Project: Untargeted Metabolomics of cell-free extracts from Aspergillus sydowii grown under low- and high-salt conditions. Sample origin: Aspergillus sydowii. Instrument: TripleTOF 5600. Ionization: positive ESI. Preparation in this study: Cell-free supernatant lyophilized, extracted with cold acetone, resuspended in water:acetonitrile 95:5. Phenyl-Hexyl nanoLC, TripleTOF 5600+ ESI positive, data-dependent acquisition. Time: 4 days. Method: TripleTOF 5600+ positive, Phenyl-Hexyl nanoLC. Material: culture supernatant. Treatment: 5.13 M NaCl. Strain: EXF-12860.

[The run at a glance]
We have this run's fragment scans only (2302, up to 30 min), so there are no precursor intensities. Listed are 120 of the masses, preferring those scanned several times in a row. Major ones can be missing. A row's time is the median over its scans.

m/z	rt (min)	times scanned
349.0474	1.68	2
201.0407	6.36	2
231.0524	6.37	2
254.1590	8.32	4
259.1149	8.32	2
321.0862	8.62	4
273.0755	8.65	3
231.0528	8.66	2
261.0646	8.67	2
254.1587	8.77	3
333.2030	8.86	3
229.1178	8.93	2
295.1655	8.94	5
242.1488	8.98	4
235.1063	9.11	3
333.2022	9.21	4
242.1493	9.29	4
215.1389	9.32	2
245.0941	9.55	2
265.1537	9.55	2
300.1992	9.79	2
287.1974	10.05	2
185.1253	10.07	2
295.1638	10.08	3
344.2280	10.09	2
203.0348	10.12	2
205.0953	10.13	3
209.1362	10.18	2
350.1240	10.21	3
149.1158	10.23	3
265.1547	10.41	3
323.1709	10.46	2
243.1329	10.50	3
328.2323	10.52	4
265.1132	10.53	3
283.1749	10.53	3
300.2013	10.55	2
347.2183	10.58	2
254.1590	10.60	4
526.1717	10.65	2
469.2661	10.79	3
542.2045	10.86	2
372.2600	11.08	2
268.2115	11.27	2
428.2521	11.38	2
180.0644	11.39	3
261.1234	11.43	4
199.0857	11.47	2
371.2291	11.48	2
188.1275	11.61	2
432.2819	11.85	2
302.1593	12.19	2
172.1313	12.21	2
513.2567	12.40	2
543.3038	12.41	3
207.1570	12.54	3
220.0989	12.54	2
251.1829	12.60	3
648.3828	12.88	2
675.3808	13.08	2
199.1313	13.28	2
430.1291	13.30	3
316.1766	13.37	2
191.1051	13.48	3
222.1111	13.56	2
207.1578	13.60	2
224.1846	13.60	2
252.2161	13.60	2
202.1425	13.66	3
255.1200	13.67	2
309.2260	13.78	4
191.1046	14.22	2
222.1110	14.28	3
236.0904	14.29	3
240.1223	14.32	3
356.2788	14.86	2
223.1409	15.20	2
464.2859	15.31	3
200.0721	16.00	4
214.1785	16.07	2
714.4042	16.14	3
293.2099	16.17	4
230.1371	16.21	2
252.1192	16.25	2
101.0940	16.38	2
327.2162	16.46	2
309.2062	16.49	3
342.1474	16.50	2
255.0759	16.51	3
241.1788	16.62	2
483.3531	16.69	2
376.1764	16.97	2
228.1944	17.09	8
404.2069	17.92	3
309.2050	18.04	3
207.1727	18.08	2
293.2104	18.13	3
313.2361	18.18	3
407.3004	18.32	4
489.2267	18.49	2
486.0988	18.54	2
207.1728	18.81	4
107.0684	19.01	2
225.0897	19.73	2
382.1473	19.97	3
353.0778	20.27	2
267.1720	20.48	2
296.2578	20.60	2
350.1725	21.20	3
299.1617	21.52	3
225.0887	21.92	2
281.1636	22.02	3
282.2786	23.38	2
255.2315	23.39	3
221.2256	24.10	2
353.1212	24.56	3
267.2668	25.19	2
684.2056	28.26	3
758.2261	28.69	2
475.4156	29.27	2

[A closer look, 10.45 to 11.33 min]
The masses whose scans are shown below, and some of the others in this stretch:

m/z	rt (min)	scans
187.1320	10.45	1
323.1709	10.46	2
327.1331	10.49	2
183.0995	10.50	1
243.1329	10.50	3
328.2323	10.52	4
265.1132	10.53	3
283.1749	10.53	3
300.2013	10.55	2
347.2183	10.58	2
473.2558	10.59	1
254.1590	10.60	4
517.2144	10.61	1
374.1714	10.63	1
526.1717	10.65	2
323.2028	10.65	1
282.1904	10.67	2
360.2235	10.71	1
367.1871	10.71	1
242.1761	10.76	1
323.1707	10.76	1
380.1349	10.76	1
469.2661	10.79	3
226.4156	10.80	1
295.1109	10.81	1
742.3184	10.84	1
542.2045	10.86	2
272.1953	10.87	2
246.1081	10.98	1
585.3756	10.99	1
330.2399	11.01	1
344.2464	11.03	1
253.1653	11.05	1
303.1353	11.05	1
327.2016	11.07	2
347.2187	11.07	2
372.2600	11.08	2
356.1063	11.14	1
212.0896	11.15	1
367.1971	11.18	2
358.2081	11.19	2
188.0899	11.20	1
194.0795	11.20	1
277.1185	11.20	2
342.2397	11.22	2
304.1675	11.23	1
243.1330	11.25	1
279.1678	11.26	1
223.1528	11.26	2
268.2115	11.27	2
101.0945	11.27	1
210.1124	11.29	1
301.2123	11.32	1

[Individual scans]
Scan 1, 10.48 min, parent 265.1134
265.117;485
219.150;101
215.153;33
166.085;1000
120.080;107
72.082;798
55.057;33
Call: Ion C11H18N2NaO4+, likely [M+Na]+ of C11H18N2O4; structure open. This ion alone may not settle the call. Estimated probability 0.89.
Peaks: 72.082: C4H10N+; 265.117: C11H18N2NaO4+ (precursor)

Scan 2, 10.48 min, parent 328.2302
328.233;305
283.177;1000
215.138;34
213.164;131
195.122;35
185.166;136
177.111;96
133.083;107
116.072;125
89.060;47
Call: Tentatively CCOCCOCCOCCOCCOCCOCCO (C14H30O7, [M+NH4]+). A better scan would help confirm this. Estimated probability 0.57.
Peaks: 89.060: C4H9O2+; 177.111: C8H17O4+; 283.177: C12H27O7+; 328.233: C14H34NO7+ (precursor)
Chance of each structure for C14H30O7 [M+NH4]+: CCOCCOCCOCCOCCOCCOCCO: 57%; something else: 43%

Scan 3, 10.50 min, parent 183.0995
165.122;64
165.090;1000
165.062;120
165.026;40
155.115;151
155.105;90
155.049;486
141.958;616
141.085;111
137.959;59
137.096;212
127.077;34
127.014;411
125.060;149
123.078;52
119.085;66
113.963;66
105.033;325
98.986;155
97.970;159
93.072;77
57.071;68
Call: Ion formula probably C10H15O3+. The call may need more than this one scan.

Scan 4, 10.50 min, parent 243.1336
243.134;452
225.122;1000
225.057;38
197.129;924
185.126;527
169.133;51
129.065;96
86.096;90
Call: Comes out with scan 1, and together they fit one molecule, C11H18N2O4, as [M+Na]+ there and [M+H]+ here. So this ion is probably C11H19N2O4+.
Peaks: 86.096: C5H12N+; 129.065: C5H9N2O2+; 169.133: C9H17N2O+; 197.129: C10H17N2O2+; 225.122: C11H17N2O3+; 243.134: C11H19N2O4+ (precursor)

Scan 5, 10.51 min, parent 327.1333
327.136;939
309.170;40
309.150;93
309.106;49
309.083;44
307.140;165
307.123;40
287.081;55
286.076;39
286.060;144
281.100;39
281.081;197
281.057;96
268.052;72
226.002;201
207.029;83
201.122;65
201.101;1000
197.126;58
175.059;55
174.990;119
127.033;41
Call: Ion formula probably C18H19N2O4+. The call may need more than this one scan. Estimated probability 0.55.
Peaks: 201.101: C12H13N2O+; 281.081: C17H13O4+; 327.136: C18H19N2O4+ (precursor)

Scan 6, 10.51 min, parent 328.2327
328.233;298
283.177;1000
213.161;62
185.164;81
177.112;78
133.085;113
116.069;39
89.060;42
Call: Tentatively CCOCCOCCOCCOCCOCCOCCO (C14H30O7, [M+NH4]+). Estimated probability 0.59.
Peaks: 89.060: C4H9O2+; 133.085: C6H13O3+; 177.112: C8H17O4+; 283.177: C12H27O7+; 328.233: C14H34NO7+ (precursor)
Chance of each structure for C14H30O7 [M+NH4]+: CCOCCOCCOCCOCCOCCOCCO: 59%; something else: 41%

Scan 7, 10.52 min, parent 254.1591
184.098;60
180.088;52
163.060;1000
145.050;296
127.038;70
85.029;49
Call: Ion formula probably C10H24NO6+. Some main peaks are unassigned, so the spectrum may be mixed.

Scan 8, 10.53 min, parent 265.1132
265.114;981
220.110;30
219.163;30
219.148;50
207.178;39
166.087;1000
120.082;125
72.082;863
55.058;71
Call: Ion C11H18N2NaO4+, likely [M+Na]+ of C11H18N2O4; structure open. This ion alone may not settle the call. Estimated probability 0.84.
Peaks: 72.082: C4H10N+; 120.082: C8H10N+; 166.087: C9H12NO2+; 265.114: C11H18N2NaO4+ (precursor)

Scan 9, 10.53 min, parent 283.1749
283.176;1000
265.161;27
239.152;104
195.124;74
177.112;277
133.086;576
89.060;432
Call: Ion formula probably C12H27O7+. Estimated probability 0.80.
Peaks: 89.060: C4H9O2+; 133.086: C6H13O3+; 177.112: C8H17O4+; 195.124: C8H19O5+; 239.152: C10H23O6+; 283.176: C12H27O7+ (precursor)
Chance of each structure for C12H26O7 [M+H]+: Hexaethylene glycol, OCCOCCOCCOCCOCCOCCO: 43%; something else: 57%

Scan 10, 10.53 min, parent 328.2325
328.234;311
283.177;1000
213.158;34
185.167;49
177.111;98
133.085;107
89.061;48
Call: Tentatively CCOCCOCCOCCOCCOCCOCCO (C14H30O7, [M+NH4]+). Estimated probability 0.60. Class: Organooxygen compounds.
Peaks: 89.061: C4H9O2+; 133.085: C6H13O3+; 177.111: C8H17O4+; 283.177: C12H27O7+; 328.234: C14H34NO7+ (precursor)
Chance of each structure for C14H30O7 [M+NH4]+: CCOCCOCCOCCOCCOCCOCCO: 60%; something else: 40%

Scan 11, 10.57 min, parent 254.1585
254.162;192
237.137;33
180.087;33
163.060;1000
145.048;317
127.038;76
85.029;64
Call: Ion formula probably C10H24NO6+. Some main peaks are unassigned, so the spectrum may be mixed.

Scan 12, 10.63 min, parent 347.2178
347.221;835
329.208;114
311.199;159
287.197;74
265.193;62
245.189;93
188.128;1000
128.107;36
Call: Ion C16H31N2O6+, likely [M+H]+ of C16H30N2O6; structure open. Estimated probability 0.99.
Peaks: 188.128: C9H18NO3+; 245.189: C12H25N2O3+; 265.193: C15H25N2O2+; 287.197: C14H27N2O4+; 311.199: C16H27N2O4+; 329.208: C16H29N2O5+; 347.221: C16H31N2O6+ (precursor)

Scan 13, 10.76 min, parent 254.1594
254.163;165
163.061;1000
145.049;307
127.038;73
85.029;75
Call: Ion formula probably C10H24NO6+. Some main peaks are unassigned, so the spectrum may be mixed.

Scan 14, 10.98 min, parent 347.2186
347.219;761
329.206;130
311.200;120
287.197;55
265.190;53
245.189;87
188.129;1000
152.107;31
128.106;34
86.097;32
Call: Ion C16H31N2O6+, likely [M+H]+ of C16H30N2O6; structure open. Estimated probability 0.99. Class: Carboxylic acids and derivatives.
Peaks: 188.129: C9H18NO3+; 245.189: C12H25N2O3+; 265.190: C15H25N2O2+; 287.197: C14H27N2O4+; 311.200: C16H27N2O4+; 329.206: C16H29N2O5+; 347.219: C16H31N2O6+ (precursor)

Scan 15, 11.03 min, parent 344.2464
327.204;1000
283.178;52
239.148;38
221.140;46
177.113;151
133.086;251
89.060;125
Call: Ion formula probably C17H32N3O4+. What was isolated is the M+2 isotope of that ion.

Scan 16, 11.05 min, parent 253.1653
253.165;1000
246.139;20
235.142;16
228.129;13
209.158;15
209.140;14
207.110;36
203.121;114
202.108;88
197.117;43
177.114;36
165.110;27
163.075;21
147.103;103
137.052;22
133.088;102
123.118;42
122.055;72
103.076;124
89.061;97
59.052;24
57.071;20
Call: Ion formula probably C11H25O6+.

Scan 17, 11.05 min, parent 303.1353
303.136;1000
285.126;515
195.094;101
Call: Ion formula probably C16H19N2O4+. A better scan would help confirm this. Estimated probability 0.56.
Peaks: 195.094: C13H11N2+; 285.126: C16H17N2O3+; 303.136: C16H19N2O4+ (precursor)

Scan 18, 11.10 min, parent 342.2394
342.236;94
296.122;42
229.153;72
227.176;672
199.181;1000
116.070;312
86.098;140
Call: [M+H]+ of C17H31N3O4; a weak lead is Ile-Ile-Pro, CCC(C)C(N)C(=O)NC(C(=O)N1CCCC1C(=O)O)C(C)CC or something close to it. Estimated probability 0.51.
Peaks: 86.098: C5H12N+; 116.070: C5H10NO2+; 199.181: C11H23N2O+; 227.176: C12H23N2O2+; 229.153: C11H21N2O3+; 342.236: C17H32N3O4+ (precursor)
Chance of each structure for C17H31N3O4 [M+H]+: Ile-Ile-Pro, CCC(C)C(N)C(=O)NC(C(=O)N1CCCC1C(=O)O)C(C)CC: 10%; Ile-Leu-Pro, CCC(C)C(N)C(=O)NC(CC(C)C)C(=O)N1CCCC1C(=O)O: 7%; Leu-Leu-Pro, CC(C)CC(N)C(=O)NC(CC(C)C)C(=O)N1CCCC1C(=O)O: 6%; Leu-Ile-Pro, CCC(C)C(NC(=O)C(N)CC(C)C)C(=O)N1CCCC1C(=O)O: 6%; something else: 71%

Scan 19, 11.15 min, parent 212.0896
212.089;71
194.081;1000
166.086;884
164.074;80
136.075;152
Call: Ion C10H14NO4+, likely [M+H]+ of C10H13NO4; structure open. Estimated probability 0.92.
Peaks: 136.075: C8H10NO+; 166.086: C9H12NO2+; 194.081: C10H12NO3+

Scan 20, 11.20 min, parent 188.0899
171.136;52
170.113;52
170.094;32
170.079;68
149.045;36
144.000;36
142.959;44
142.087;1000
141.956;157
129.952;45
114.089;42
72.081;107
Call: Ion C8H14NO4+, likely [M+H]+ of C8H13NO4; structure open. Estimated probability 0.80.
Peaks: 72.081: C4H10N+; 142.087: C7H12NO2+

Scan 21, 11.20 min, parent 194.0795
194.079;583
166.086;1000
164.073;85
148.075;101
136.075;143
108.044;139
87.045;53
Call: Appears at about the same time as scan 19, and the two masses fit one molecule, C10H13NO4, as [M+H]+ there and [M+H-H2O]+ here. The ion is then C10H12NO3+.
Peaks: 87.045: C4H7O2+; 108.044: C6H6NO+; 136.075: C8H10NO+; 148.075: C9H10NO+; 166.086: C9H12NO2+

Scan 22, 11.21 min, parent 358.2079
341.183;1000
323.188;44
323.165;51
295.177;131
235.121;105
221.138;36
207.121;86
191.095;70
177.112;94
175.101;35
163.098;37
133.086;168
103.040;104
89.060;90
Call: Ion formula probably C15H28N5O5+. Estimated probability 0.57.
Peaks: 89.060: C4H9O2+; 103.040: C4H7O3+; 133.086: C6H13O3+; 177.112: C8H17O4+; 295.177: C14H23N4O3+; 341.183: C15H25N4O5+
Chance of each structure for C15H27N5O5 [M+H]+: CC(C)=CCN(CC1CCOC1)C(=N[N+](=O)[O-])N(C)CC(N)C(=O)O: 22%; something else: 78%

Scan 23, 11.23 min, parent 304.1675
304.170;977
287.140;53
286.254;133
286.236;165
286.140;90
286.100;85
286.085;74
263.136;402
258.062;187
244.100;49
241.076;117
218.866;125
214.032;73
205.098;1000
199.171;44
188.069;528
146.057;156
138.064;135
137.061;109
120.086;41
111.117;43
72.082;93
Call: [M+H]+ of C16H21N3O3; a weak lead is Val-trp, CC(C)C(N)C(=O)NC(Cc1c[nH]c2ccccc12)C(=O)O or something close to it. Estimated probability 0.51.
Peaks: 72.082: C4H10N+; 111.117: C8H15+; 137.061: C8H9O2+; 146.057: C4H8N3O3+; 188.069: C11H10NO2+; 205.098: C11H13N2O2+; 244.100: C14H14NO3+; 287.140: C16H19N2O3+

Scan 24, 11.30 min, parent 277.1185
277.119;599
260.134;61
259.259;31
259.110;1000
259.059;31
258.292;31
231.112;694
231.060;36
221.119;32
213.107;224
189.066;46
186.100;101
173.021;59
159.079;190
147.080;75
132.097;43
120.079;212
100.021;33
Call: Ion C14H17N2O4+, likely [M+H]+ of C14H16N2O4; structure open. Estimated probability 0.71.
Peaks: 147.080: C10H11O+; 189.066: C10H9N2O2+; 231.112: C13H15N2O2+; 259.110: C14H15N2O3+; 277.119: C14H17N2O4+ (precursor)

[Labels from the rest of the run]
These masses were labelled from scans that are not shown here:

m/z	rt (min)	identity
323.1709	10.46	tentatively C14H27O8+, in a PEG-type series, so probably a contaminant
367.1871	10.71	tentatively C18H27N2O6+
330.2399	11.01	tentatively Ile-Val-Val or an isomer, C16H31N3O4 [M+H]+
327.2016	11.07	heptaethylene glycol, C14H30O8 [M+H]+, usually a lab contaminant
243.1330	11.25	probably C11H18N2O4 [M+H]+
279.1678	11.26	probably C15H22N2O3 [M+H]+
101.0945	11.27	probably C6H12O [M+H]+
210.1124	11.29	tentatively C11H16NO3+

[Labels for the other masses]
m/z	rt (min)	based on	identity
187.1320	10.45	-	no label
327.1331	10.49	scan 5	tentatively C18H19N2O4+
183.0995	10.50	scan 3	tentatively C10H15O3+
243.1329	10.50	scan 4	probably C11H18N2O4 [M+H]+
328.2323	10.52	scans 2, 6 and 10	tentatively CCOCCOCCOCCOCCOCCOCCO, C14H30O7 [M+NH4]+, usually a lab contaminant
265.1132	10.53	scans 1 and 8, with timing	probably [M+Na]+ of the molecule that gives 243.1329 (C11H18N2O4)
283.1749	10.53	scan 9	tentatively C12H27O7+, in a PEG-type series, so probably a contaminant
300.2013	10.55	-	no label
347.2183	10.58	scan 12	probably C16H30N2O6 [M+H]+
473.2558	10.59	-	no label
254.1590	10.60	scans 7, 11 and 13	tentatively C10H24NO6+ (the spectrum may be mixed)
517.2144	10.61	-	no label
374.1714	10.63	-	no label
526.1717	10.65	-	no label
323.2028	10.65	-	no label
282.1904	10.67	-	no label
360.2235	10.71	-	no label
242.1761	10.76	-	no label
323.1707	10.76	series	likely a PEG-type polymer or detergent, one of a series 44.026 Da apart in neutral mass
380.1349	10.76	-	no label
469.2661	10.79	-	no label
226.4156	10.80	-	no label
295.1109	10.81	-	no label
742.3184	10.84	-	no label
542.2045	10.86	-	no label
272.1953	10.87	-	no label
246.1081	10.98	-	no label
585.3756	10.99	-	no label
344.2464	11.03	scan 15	perhaps an isotope peak of C17H32N3O4+
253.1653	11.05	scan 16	tentatively C11H25O6+
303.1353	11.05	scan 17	tentatively C16H19N2O4+
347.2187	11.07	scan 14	probably C16H30N2O6 [M+H]+
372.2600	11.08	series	likely a PEG-type polymer or detergent, one of a series 44.026 Da apart in neutral mass
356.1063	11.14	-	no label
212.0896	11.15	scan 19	probably C10H13NO4 [M+H]+
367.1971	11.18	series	likely a PEG-type polymer or detergent, one of a series 44.026 Da apart in neutral mass
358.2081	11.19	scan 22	tentatively C15H28N5O5+
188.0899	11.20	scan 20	probably C8H13NO4 [M+H]+
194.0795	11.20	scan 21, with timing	probably [M+H-H2O]+ of the molecule that gives 212.0896 (C10H13NO4)
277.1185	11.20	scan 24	probably C14H16N2O4 [M+H]+
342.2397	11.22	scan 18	tentatively Ile-Ile-Pro or an isomer, C17H31N3O4 [M+H]+
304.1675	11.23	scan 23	tentatively Val-trp or an isomer, C16H21N3O3 [M+H]+
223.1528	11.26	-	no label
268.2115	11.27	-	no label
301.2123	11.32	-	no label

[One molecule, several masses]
- At 10.50 min, 2 masses probably come from one molecule, C11H18N2O4: 243.1329 [M+H]+ and 265.1132 [M+Na]+.
- At 11.15 min, 2 masses probably come from one molecule, C10H13NO4: 212.0896 [M+H]+ and 194.0795 [M+H-H2O]+.